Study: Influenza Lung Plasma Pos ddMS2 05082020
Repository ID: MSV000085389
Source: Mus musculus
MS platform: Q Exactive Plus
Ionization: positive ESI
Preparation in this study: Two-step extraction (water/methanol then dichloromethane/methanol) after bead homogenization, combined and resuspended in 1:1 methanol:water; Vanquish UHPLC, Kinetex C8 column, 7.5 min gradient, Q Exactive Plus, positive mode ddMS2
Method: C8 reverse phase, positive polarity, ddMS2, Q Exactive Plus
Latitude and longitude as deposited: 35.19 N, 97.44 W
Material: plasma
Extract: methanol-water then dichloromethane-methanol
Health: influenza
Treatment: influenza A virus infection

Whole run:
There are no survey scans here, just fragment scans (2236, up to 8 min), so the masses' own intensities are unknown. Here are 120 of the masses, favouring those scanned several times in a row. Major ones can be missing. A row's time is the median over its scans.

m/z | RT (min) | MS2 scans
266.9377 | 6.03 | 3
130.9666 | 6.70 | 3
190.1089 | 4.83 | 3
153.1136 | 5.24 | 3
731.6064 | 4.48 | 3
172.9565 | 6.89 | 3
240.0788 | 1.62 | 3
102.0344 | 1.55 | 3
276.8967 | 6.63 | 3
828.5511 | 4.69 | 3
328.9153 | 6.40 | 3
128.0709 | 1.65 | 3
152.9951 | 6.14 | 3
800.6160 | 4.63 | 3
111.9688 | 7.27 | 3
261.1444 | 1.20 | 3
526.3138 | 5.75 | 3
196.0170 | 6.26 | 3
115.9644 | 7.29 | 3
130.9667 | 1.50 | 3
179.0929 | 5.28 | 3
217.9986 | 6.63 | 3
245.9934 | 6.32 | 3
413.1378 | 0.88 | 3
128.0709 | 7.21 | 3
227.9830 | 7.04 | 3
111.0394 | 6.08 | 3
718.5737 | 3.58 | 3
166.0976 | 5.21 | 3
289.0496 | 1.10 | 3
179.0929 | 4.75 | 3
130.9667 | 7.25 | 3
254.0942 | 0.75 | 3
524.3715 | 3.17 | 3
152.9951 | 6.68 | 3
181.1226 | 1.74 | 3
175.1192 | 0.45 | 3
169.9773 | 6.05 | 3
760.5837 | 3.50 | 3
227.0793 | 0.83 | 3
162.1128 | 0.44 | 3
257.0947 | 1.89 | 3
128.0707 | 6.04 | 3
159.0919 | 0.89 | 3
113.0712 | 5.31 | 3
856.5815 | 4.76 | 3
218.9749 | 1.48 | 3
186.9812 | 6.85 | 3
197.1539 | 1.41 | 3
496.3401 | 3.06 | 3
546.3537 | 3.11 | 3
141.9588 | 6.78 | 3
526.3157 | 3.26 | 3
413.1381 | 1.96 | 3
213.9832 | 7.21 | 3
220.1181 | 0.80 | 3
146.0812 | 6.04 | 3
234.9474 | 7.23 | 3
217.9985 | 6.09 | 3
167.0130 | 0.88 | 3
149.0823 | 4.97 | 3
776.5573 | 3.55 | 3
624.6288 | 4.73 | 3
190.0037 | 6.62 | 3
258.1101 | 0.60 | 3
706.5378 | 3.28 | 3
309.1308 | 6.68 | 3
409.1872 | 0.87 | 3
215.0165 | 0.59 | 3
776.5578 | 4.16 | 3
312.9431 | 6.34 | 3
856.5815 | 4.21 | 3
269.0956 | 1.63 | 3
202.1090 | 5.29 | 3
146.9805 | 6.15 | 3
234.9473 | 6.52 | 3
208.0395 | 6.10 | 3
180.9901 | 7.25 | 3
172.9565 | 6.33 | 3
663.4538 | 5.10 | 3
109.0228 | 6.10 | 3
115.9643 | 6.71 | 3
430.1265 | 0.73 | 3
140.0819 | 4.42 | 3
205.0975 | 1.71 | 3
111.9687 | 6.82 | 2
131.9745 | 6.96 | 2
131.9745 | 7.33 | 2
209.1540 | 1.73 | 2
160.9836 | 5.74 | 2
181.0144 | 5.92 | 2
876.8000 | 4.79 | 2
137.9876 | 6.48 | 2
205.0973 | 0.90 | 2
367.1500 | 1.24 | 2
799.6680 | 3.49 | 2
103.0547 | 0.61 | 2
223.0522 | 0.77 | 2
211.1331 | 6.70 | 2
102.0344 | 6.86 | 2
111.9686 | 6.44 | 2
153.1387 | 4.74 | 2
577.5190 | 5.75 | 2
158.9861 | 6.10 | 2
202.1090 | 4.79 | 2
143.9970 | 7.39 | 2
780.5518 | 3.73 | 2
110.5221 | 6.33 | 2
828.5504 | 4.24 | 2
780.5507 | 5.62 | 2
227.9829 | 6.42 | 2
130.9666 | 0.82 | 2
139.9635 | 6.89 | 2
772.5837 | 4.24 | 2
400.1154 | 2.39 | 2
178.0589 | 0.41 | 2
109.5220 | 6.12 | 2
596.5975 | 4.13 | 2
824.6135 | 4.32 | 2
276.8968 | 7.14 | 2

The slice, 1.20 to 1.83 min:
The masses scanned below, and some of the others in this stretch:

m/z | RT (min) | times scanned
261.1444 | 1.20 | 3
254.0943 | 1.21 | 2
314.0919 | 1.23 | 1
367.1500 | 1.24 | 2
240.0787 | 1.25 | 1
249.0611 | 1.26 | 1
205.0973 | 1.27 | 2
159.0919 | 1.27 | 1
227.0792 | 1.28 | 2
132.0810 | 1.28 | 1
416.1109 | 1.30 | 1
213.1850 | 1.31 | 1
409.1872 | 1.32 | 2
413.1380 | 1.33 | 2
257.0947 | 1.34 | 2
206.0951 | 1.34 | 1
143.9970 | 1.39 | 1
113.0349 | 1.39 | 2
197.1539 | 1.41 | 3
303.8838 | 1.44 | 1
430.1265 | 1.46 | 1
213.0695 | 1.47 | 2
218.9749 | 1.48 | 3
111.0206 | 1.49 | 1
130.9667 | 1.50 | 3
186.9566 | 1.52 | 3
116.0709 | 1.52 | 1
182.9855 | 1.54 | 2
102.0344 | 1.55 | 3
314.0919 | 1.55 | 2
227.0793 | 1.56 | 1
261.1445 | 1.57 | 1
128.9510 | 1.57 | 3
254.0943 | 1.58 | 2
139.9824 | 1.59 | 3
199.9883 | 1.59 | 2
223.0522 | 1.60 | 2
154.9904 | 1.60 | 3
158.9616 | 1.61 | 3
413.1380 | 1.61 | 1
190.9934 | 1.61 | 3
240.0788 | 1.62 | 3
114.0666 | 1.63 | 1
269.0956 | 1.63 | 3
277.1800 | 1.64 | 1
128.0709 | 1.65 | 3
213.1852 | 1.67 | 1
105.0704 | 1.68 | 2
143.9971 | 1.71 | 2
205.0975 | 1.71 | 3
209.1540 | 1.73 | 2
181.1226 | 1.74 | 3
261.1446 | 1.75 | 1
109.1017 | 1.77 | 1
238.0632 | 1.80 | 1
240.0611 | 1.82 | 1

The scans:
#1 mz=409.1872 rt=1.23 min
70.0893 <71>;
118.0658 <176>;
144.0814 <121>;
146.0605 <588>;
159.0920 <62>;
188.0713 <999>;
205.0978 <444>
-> The ion is C22H25N4O4+. Likely class: Indoles and derivatives.
Peaks:
  118.0658: C8H8N+
  144.0814: C10H10N+
  146.0605: C9H8NO+
  159.0920: C10H11N2+
  188.0713: C11H10NO2+
  205.0978: C11H13N2O2+

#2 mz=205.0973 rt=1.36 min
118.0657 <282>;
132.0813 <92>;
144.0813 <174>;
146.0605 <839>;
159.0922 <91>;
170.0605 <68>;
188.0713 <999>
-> Level 2: Tryptophan | C11H12N2O2 | [M+H]+ | NC(Cc1c[nH]c2ccccc12)C(=O)O Alternative with the same formula: O=C(O)CNCc1c[nH]c2ccccc12. Belongs to Organoheterocyclic compounds > Indoles and derivatives.
Peaks:
  118.0657: C8H8N+ (loss of C3H5NO2)
  132.0813: C9H10N+ (loss of C2H3NO2)
  144.0813: C10H10N+ (loss of CH3NO2)
  146.0605: C9H8NO+ (loss of C2H5NO)
  159.0922: C10H11N2+ (loss of CH2O2)
  170.0605: C11H8NO+ (loss of H2O + NH3)
  188.0713: C11H10NO2+ (loss of NH3)

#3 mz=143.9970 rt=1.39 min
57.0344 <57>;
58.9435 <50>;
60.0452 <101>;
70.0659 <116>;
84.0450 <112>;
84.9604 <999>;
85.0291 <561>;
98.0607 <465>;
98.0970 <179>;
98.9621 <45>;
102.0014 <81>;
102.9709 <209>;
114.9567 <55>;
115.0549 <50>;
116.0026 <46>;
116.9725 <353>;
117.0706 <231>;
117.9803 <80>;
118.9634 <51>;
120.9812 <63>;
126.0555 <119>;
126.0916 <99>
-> Reads as calcium adduct ion (CaC4H5N2Na+). A better scan would help confirm this.

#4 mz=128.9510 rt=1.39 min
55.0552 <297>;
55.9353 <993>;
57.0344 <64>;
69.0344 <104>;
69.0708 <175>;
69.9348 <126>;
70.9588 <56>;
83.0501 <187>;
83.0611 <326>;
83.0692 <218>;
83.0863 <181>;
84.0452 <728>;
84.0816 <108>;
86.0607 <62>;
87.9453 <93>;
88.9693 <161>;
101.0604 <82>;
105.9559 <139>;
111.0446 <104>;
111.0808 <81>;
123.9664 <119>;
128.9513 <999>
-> Not annotated.

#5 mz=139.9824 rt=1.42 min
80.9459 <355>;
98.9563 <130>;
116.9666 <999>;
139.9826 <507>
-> Likely inorganic or metal-containing ion.

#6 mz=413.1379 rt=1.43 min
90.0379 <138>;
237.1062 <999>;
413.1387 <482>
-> Likely formula C18H24N2O7S ([M+H]+, ion C18H25N2O7S+). Likely class: Organooxygen compounds.
Structure candidates for C18H24N2O7S [M+H]+, most likely first:
  Cc1cc(OC2OC(C(=O)O)C(O)C(O)C2O)cc(C)c1NC1=NCCCS1 (28%)
  Cc1ccc(OC2OC(C(=O)O)C(O)C(O)C2O)c(C)c1NC1=NCCCS1 (26%)
  something else (46%)
Peaks:
  90.0379: C3H8NS+
  237.1062: C12H17N2OS+
  413.1387: C18H25N2O7S+ precursor

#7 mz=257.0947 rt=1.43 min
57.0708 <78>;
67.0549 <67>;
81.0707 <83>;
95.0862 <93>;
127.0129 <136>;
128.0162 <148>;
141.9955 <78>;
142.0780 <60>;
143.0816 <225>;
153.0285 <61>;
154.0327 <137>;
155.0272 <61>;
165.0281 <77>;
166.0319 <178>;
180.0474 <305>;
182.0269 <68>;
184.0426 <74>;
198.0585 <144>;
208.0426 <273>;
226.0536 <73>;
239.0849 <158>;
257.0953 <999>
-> Reads as iron adduct ion (FeC10H21N2O2+).

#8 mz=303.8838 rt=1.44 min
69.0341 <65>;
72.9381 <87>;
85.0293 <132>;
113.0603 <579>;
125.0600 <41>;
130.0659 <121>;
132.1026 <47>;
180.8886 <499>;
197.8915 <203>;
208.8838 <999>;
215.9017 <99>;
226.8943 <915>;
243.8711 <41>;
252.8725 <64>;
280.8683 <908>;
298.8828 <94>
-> Likely inorganic or metal-containing ion.

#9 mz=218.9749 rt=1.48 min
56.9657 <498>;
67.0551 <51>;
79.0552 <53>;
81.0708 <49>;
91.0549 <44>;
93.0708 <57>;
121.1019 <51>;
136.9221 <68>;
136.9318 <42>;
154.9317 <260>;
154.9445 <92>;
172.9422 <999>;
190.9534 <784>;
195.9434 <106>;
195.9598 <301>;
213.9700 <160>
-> Likely inorganic or metal-containing ion.

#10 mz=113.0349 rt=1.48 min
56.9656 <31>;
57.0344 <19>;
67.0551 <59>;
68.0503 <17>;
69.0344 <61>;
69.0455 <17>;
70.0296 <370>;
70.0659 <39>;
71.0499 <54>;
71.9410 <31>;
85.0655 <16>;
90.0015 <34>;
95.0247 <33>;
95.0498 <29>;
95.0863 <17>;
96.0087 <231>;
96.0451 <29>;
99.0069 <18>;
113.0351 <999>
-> Likely Uracil, O=c1cc[nH]c(=O)[nH]1 (C4H4N2O2, [M+H]+). A better scan would help confirm this.
Structure candidates for C4H4N2O2 [M+H]+, most likely first:
  Uracil, O=c1cc[nH]c(=O)[nH]1 (74%)
  something else (26%)
Peaks:
  57.0344: C3H5O+ (loss of CN2O)
  69.0455: C3H5N2+ (loss of CO2)
  70.0296: C3H4NO+ (loss of HNCO)
  95.0247: C4H3N2O+ (loss of H2O)
  96.0087: C4H2NO2+ (loss of NH3)
  113.0351: C4H5N2O2+ precursor

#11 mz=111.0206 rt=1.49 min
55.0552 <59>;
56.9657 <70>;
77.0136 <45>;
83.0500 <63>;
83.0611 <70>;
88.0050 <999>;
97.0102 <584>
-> No confident match or formula.

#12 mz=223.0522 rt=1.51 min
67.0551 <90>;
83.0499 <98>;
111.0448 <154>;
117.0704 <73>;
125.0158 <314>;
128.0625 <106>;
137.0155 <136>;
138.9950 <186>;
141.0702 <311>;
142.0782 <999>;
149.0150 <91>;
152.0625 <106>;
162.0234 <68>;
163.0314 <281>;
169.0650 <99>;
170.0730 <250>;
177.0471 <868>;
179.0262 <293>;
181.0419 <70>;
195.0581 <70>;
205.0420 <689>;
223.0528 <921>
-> The ion is C12H12ClO2+.
Peaks:
  67.0551: C5H7+
  83.0499: C5H7O+
  111.0448: C6H7O2+
  117.0704: C9H9+
  125.0158: C7H6Cl+ (loss of C5H6O2)
  128.0625: C10H8+•
  137.0155: C8H6Cl+ (loss of C4H6O2)
  138.9950: C7H4ClO+ (loss of C5H8O)
  141.0702: C11H9+ (loss of CH3ClO2)
  142.0782: C11H10+•
  152.0625: C12H8+•
  163.0314: C10H8Cl+ (loss of C2H4O2)
  169.0650: C12H9O+
  170.0730: C12H10O+•
  177.0471: C11H10Cl+ (loss of CH2O2)
  179.0262: C10H8ClO+ (loss of C2H4O)
  181.0419: C10H10ClO+ (loss of C2H2O)
  195.0581: C11H12ClO+ (loss of CO)
  205.0420: C12H10ClO+ (loss of H2O)
  223.0528: C12H12ClO2+ precursor

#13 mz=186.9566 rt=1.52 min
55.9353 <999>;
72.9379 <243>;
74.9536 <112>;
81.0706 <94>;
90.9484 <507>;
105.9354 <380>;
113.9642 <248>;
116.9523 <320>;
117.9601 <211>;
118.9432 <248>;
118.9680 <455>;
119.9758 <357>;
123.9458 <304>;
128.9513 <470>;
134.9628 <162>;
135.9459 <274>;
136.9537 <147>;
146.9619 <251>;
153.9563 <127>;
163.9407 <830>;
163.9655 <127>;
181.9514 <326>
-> Likely inorganic or metal-containing ion.

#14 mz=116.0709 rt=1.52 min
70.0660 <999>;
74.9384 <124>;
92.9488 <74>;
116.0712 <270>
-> Likely Proline, O=C(O)C1CCCN1 (C5H9NO2, [M+H]+). Likely class: Carboxylic acids and derivatives.
Structure candidates for C5H9NO2 [M+H]+, most likely first:
  Proline, O=C(O)C1CCCN1 (78%)
  2-(prop-1-enylamino)acetic acid, CC=CNCC(=O)O (3%)
  something else (19%)
Peaks:
  70.0660: C4H8N+ pyrrolinium (proline/pyrrolidine immonium)
  116.0712: C5H10NO2+ precursor

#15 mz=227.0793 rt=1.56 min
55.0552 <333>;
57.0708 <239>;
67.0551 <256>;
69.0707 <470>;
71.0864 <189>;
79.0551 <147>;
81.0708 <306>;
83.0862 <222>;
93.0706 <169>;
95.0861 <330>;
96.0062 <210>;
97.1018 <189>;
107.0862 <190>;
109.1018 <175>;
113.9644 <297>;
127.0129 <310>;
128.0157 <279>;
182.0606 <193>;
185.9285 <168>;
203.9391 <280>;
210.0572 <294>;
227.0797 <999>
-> Likely Tryptophan, NC(Cc1c[nH]c2ccccc12)C(=O)O (C11H12N2O2, [M+Na]+).

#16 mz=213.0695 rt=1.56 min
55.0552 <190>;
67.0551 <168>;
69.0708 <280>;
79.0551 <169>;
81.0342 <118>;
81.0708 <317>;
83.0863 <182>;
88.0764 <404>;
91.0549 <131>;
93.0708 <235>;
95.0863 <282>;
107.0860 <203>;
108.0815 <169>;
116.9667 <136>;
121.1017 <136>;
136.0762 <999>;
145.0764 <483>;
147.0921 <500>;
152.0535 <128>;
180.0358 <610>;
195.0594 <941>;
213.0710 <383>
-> C9H13N2O2S+ fits the precursor's mass; [M+H]+ of C9H12N2O2S. Structure not assigned.
Peaks:
  55.0552: C4H7+
  67.0551: C5H7+
  69.0708: C5H9+
  79.0551: C6H7+
  81.0342: C5H5O+
  81.0708: C6H9+
  83.0863: C6H11+
  88.0764: C4H10NO+
  91.0549: C7H7+
  93.0708: C7H9+
  95.0863: C7H11+
  107.0860: C8H11+
  108.0815: C7H10N+
  121.1017: C9H13+ (loss of N2O2S)
  136.0762: C8H10NO+ (loss of CH3NOS)
  145.0764: C9H9N2+
  147.0921: C9H11N2+ (loss of H2O2S)
  152.0535: C8H10NS+ (loss of CH3NO2)
  180.0358: C8H8N2OS+•
  195.0594: C9H11N2OS+ (loss of H2O)
  213.0710: C9H13N2O2S+ precursor

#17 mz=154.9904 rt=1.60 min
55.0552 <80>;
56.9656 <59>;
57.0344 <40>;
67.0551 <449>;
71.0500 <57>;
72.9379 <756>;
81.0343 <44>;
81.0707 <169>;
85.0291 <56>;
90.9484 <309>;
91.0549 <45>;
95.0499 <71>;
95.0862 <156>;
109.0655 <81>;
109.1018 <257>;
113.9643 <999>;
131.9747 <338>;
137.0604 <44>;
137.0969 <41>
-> Reads as iron adduct ion (FeC4H7N2O+).

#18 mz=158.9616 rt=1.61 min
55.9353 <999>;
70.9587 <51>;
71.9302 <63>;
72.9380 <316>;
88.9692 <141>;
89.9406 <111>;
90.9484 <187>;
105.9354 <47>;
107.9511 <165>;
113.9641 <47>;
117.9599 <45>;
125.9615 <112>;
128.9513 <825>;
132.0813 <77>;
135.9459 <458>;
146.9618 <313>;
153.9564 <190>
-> Likely salt cluster ion.

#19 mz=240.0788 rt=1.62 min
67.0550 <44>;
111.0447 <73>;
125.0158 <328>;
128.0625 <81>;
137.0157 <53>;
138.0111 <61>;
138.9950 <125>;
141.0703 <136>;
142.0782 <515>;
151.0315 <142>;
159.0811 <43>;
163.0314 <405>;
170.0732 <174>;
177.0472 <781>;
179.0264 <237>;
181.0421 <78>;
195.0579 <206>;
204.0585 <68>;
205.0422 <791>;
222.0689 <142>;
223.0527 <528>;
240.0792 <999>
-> [M+H]+ of C12H14ClNO2; best candidate, uncertain: Hydroxynorketamine, NC1(c2ccccc2Cl)CCCC(O)C1=O. Likely class: Benzene and substituted derivatives.
Structure candidates for C12H14ClNO2 [M+H]+, most likely first:
  Hydroxynorketamine, NC1(c2ccccc2Cl)CCCC(O)C1=O (70%)
  2-amino-2-(2-chlorophenyl)-5-hydroxycyclohexan-1-one, NC1(c2ccccc2Cl)CCC(O)CC1=O (8%)
  something else (22%)
Peaks:
  67.0550: C5H7+
  111.0447: C6H7O2+
  125.0158: C7H6Cl+
  128.0625: C10H8+•
  137.0157: C8H6Cl+
  138.0111: C7H5ClN+
  138.9950: C7H4ClO+
  141.0703: C11H9+
  142.0782: C11H10+•
  151.0315: C9H8Cl+ (loss of C3H7NO2)
  159.0811: C11H11O+ (loss of CH4ClNO)
  163.0314: C10H8Cl+ (loss of C2H7NO2)
  170.0732: C12H10O+•
  177.0472: C11H10Cl+ (loss of CH5NO2)
  179.0264: C10H8ClO+ (loss of C2H7NO)
  181.0421: C10H10ClO+ (loss of C2H5NO)
  195.0579: C11H12ClO+ (loss of CH3NO)
  204.0585: C12H11ClN+ (loss of 2 H2O)
  205.0422: C12H10ClO+ (loss of H2O + NH3)
  222.0689: C12H13ClNO+ (loss of H2O)
  223.0527: C12H12ClO2+ (loss of NH3)
  240.0792: C12H15ClNO2+ precursor

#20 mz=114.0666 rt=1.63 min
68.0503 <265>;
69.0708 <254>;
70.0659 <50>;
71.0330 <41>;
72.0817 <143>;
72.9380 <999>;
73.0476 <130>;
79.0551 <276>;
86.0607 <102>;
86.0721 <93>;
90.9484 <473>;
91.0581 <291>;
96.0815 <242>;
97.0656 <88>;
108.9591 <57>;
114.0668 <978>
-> The ion is C4H8N3O+. A better scan would help confirm this.

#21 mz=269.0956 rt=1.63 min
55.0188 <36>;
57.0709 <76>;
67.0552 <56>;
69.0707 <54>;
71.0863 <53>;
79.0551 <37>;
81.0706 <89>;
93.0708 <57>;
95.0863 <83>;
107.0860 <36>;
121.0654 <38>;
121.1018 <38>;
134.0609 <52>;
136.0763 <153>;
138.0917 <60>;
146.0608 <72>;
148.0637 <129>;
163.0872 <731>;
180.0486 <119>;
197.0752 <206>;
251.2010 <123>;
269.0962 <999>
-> Likely formula C12H16N2O3S ([M+H]+, ion C12H17N2O3S+).
Peaks:
  55.0188: C3H3O+
  57.0709: C4H9+
  67.0552: C5H7+
  69.0707: C5H9+
  71.0863: C5H11+
  79.0551: C6H7+
  81.0706: C6H9+
  93.0708: C7H9+
  95.0863: C7H11+
  107.0860: C8H11+
  121.0654: C8H9O+
  121.1018: C9H13+
  134.0609: C8H8NO+
  136.0763: C8H10NO+
  138.0917: C8H12NO+
  146.0608: C9H8NO+
  148.0637: C8H8N2O+•
  163.0872: C9H11N2O+
  180.0486: C9H10NOS+ (loss of C3H7NO2)
  197.0752: C9H13N2OS+ (loss of C3H4O2)
  269.0962: C12H17N2O3S+ precursor

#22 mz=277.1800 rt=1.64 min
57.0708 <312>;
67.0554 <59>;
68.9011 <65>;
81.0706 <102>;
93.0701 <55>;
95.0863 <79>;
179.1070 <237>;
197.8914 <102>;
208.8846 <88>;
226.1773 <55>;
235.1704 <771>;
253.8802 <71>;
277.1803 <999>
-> Likely formula C17H24O3 ([M+H]+, ion C17H25O3+).
Structure candidates for C17H24O3 [M+H]+, most likely first:
  (2,6-ditert-butyl-4-formylphenyl) acetate, CC(=O)Oc1c(C(C)(C)C)cc(C=O)cc1C(C)(C)C (38%)
  (2,4-ditert-butyl-6-formylphenyl) acetate, CC(=O)Oc1c(C=O)cc(C(C)(C)C)cc1C(C)(C)C (5%)
  (3,6-ditert-butyl-2-formylphenyl) acetate, CC(=O)Oc1c(C(C)(C)C)ccc(C(C)(C)C)c1C=O (3%)
  CC(=O)OC=C1C=C(C(C)(C)C)C(=O)C(C(C)(C)C)=C1 (3%)
  something else (51%)
Peaks:
  57.0708: C4H9+
  67.0554: C5H7+
  81.0706: C6H9+
  93.0701: C7H9+
  95.0863: C7H11+
  179.1070: C11H15O2+ (loss of C6H10O)
  235.1704: C15H23O2+ (loss of C2H2O)
  277.1803: C17H25O3+ precursor

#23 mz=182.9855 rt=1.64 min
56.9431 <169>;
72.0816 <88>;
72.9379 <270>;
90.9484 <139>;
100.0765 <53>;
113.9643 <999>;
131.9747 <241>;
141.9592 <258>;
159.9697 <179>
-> Likely inorganic or metal-containing ion.

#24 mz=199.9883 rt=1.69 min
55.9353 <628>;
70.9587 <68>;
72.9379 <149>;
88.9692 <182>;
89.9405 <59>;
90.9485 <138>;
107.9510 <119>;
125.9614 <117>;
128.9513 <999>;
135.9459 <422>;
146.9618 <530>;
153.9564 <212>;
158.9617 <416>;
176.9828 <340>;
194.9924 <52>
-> Likely inorganic or metal-containing ion.

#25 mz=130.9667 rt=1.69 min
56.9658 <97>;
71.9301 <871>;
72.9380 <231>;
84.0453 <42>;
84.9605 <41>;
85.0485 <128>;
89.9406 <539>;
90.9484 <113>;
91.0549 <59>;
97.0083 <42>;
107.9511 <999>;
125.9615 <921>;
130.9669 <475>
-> Likely inorganic or metal-containing ion.

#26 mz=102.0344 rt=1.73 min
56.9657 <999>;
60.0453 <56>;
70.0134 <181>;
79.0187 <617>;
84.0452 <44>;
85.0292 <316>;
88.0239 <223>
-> Not annotated.

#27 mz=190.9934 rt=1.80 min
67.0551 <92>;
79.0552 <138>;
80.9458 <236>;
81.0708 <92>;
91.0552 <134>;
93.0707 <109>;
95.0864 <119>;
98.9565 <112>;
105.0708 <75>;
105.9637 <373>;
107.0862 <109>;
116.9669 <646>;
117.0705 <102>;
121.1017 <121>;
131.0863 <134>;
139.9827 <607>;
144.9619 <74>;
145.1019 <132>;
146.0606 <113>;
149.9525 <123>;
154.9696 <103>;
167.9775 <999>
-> Likely inorganic or metal-containing ion.

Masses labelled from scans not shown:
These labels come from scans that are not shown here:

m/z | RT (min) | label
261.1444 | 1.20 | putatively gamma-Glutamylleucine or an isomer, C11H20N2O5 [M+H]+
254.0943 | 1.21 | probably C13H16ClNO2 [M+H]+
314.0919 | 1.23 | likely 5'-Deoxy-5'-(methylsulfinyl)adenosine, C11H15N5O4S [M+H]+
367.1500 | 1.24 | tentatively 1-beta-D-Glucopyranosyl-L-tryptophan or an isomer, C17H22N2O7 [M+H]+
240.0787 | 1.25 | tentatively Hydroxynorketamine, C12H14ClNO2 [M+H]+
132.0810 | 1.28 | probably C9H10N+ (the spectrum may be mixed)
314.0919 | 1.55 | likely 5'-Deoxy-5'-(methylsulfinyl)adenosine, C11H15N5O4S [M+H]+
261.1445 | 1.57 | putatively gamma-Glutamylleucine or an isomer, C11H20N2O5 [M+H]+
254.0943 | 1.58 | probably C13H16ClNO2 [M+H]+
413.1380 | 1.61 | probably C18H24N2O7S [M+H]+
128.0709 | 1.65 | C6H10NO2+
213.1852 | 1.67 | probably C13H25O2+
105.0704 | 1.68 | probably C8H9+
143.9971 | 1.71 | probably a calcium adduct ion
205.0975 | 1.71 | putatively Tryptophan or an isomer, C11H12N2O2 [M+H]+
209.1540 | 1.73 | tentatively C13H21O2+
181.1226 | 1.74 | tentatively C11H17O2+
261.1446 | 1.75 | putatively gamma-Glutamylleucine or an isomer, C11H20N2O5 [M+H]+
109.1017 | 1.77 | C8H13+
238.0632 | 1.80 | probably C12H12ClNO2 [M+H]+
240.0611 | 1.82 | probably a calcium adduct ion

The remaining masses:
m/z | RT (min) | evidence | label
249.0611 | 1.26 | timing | probably [M+2Na-H]+ of the molecule that gives 205.0973 (putatively Tryptophan or an isomer)
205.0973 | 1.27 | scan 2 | putatively Tryptophan or an isomer, C11H12N2O2 [M+H]+
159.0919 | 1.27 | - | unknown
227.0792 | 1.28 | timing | probably [M+Na]+ of the molecule that gives 205.0973 (putatively Tryptophan or an isomer)
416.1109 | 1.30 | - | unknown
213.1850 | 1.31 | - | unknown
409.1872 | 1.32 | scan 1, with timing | probably [2M+H]+ of the molecule that gives 205.0973 (putatively Tryptophan or an isomer)
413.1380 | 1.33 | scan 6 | probably C18H24N2O7S [M+H]+
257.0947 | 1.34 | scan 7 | probably an iron adduct ion
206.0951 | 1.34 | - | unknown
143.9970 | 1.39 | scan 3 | probably a calcium adduct ion
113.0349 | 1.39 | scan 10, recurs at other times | likely Uracil, C4H4N2O2 [M+H]+ (perhaps background, or a peak's tail)
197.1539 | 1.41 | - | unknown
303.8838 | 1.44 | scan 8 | probably an inorganic or metal-containing ion
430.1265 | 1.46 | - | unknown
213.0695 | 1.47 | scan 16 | probably C9H12N2O2S [M+H]+
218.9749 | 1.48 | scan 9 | probably an inorganic or metal-containing ion
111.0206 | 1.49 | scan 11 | unknown
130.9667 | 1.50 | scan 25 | probably an inorganic or metal-containing ion
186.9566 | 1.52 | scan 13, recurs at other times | probably an inorganic or metal-containing ion (perhaps background, or a peak's tail)
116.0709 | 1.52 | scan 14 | likely Proline, C5H9NO2 [M+H]+
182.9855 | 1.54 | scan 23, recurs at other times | probably an inorganic or metal-containing ion (perhaps background, or a peak's tail)
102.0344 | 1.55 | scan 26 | unknown
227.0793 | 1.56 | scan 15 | likely Tryptophan, C11H12N2O2 [M+Na]+
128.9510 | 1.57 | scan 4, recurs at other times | unknown (perhaps background, or a peak's tail)
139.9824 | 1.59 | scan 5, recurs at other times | probably an inorganic or metal-containing ion (perhaps background, or a peak's tail)
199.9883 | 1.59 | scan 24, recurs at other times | probably an inorganic or metal-containing ion (perhaps background, or a peak's tail)
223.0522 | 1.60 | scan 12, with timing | probably [M+H-NH3]+ of the molecule that gives 240.0788 (tentatively Hydroxynorketamine)
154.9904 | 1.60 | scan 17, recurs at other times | probably an iron adduct ion (perhaps background, or a peak's tail)
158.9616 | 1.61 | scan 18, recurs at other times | probably a salt cluster ion (perhaps background, or a peak's tail)
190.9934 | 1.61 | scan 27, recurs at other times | probably an inorganic or metal-containing ion (perhaps background, or a peak's tail)
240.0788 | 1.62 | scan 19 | tentatively Hydroxynorketamine, C12H14ClNO2 [M+H]+
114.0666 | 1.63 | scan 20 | probably C4H8N3O+
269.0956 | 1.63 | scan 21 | probably C12H16N2O3S [M+H]+
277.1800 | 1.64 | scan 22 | probably C17H24O3 [M+H]+

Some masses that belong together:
- At 1.27 min, 4 masses probably come from one molecule, putatively Tryptophan or an isomer (C11H12N2O2): 205.0973 [M+H]+, 227.0792 [M+Na]+, 249.0611 [M+2Na-H]+ and 409.1872 [2M+H]+.
- At 1.62 min, 2 masses probably come from one molecule, tentatively Hydroxynorketamine (C12H14ClNO2): 240.0788 [M+H]+ and 223.0522 [M+H-NH3]+.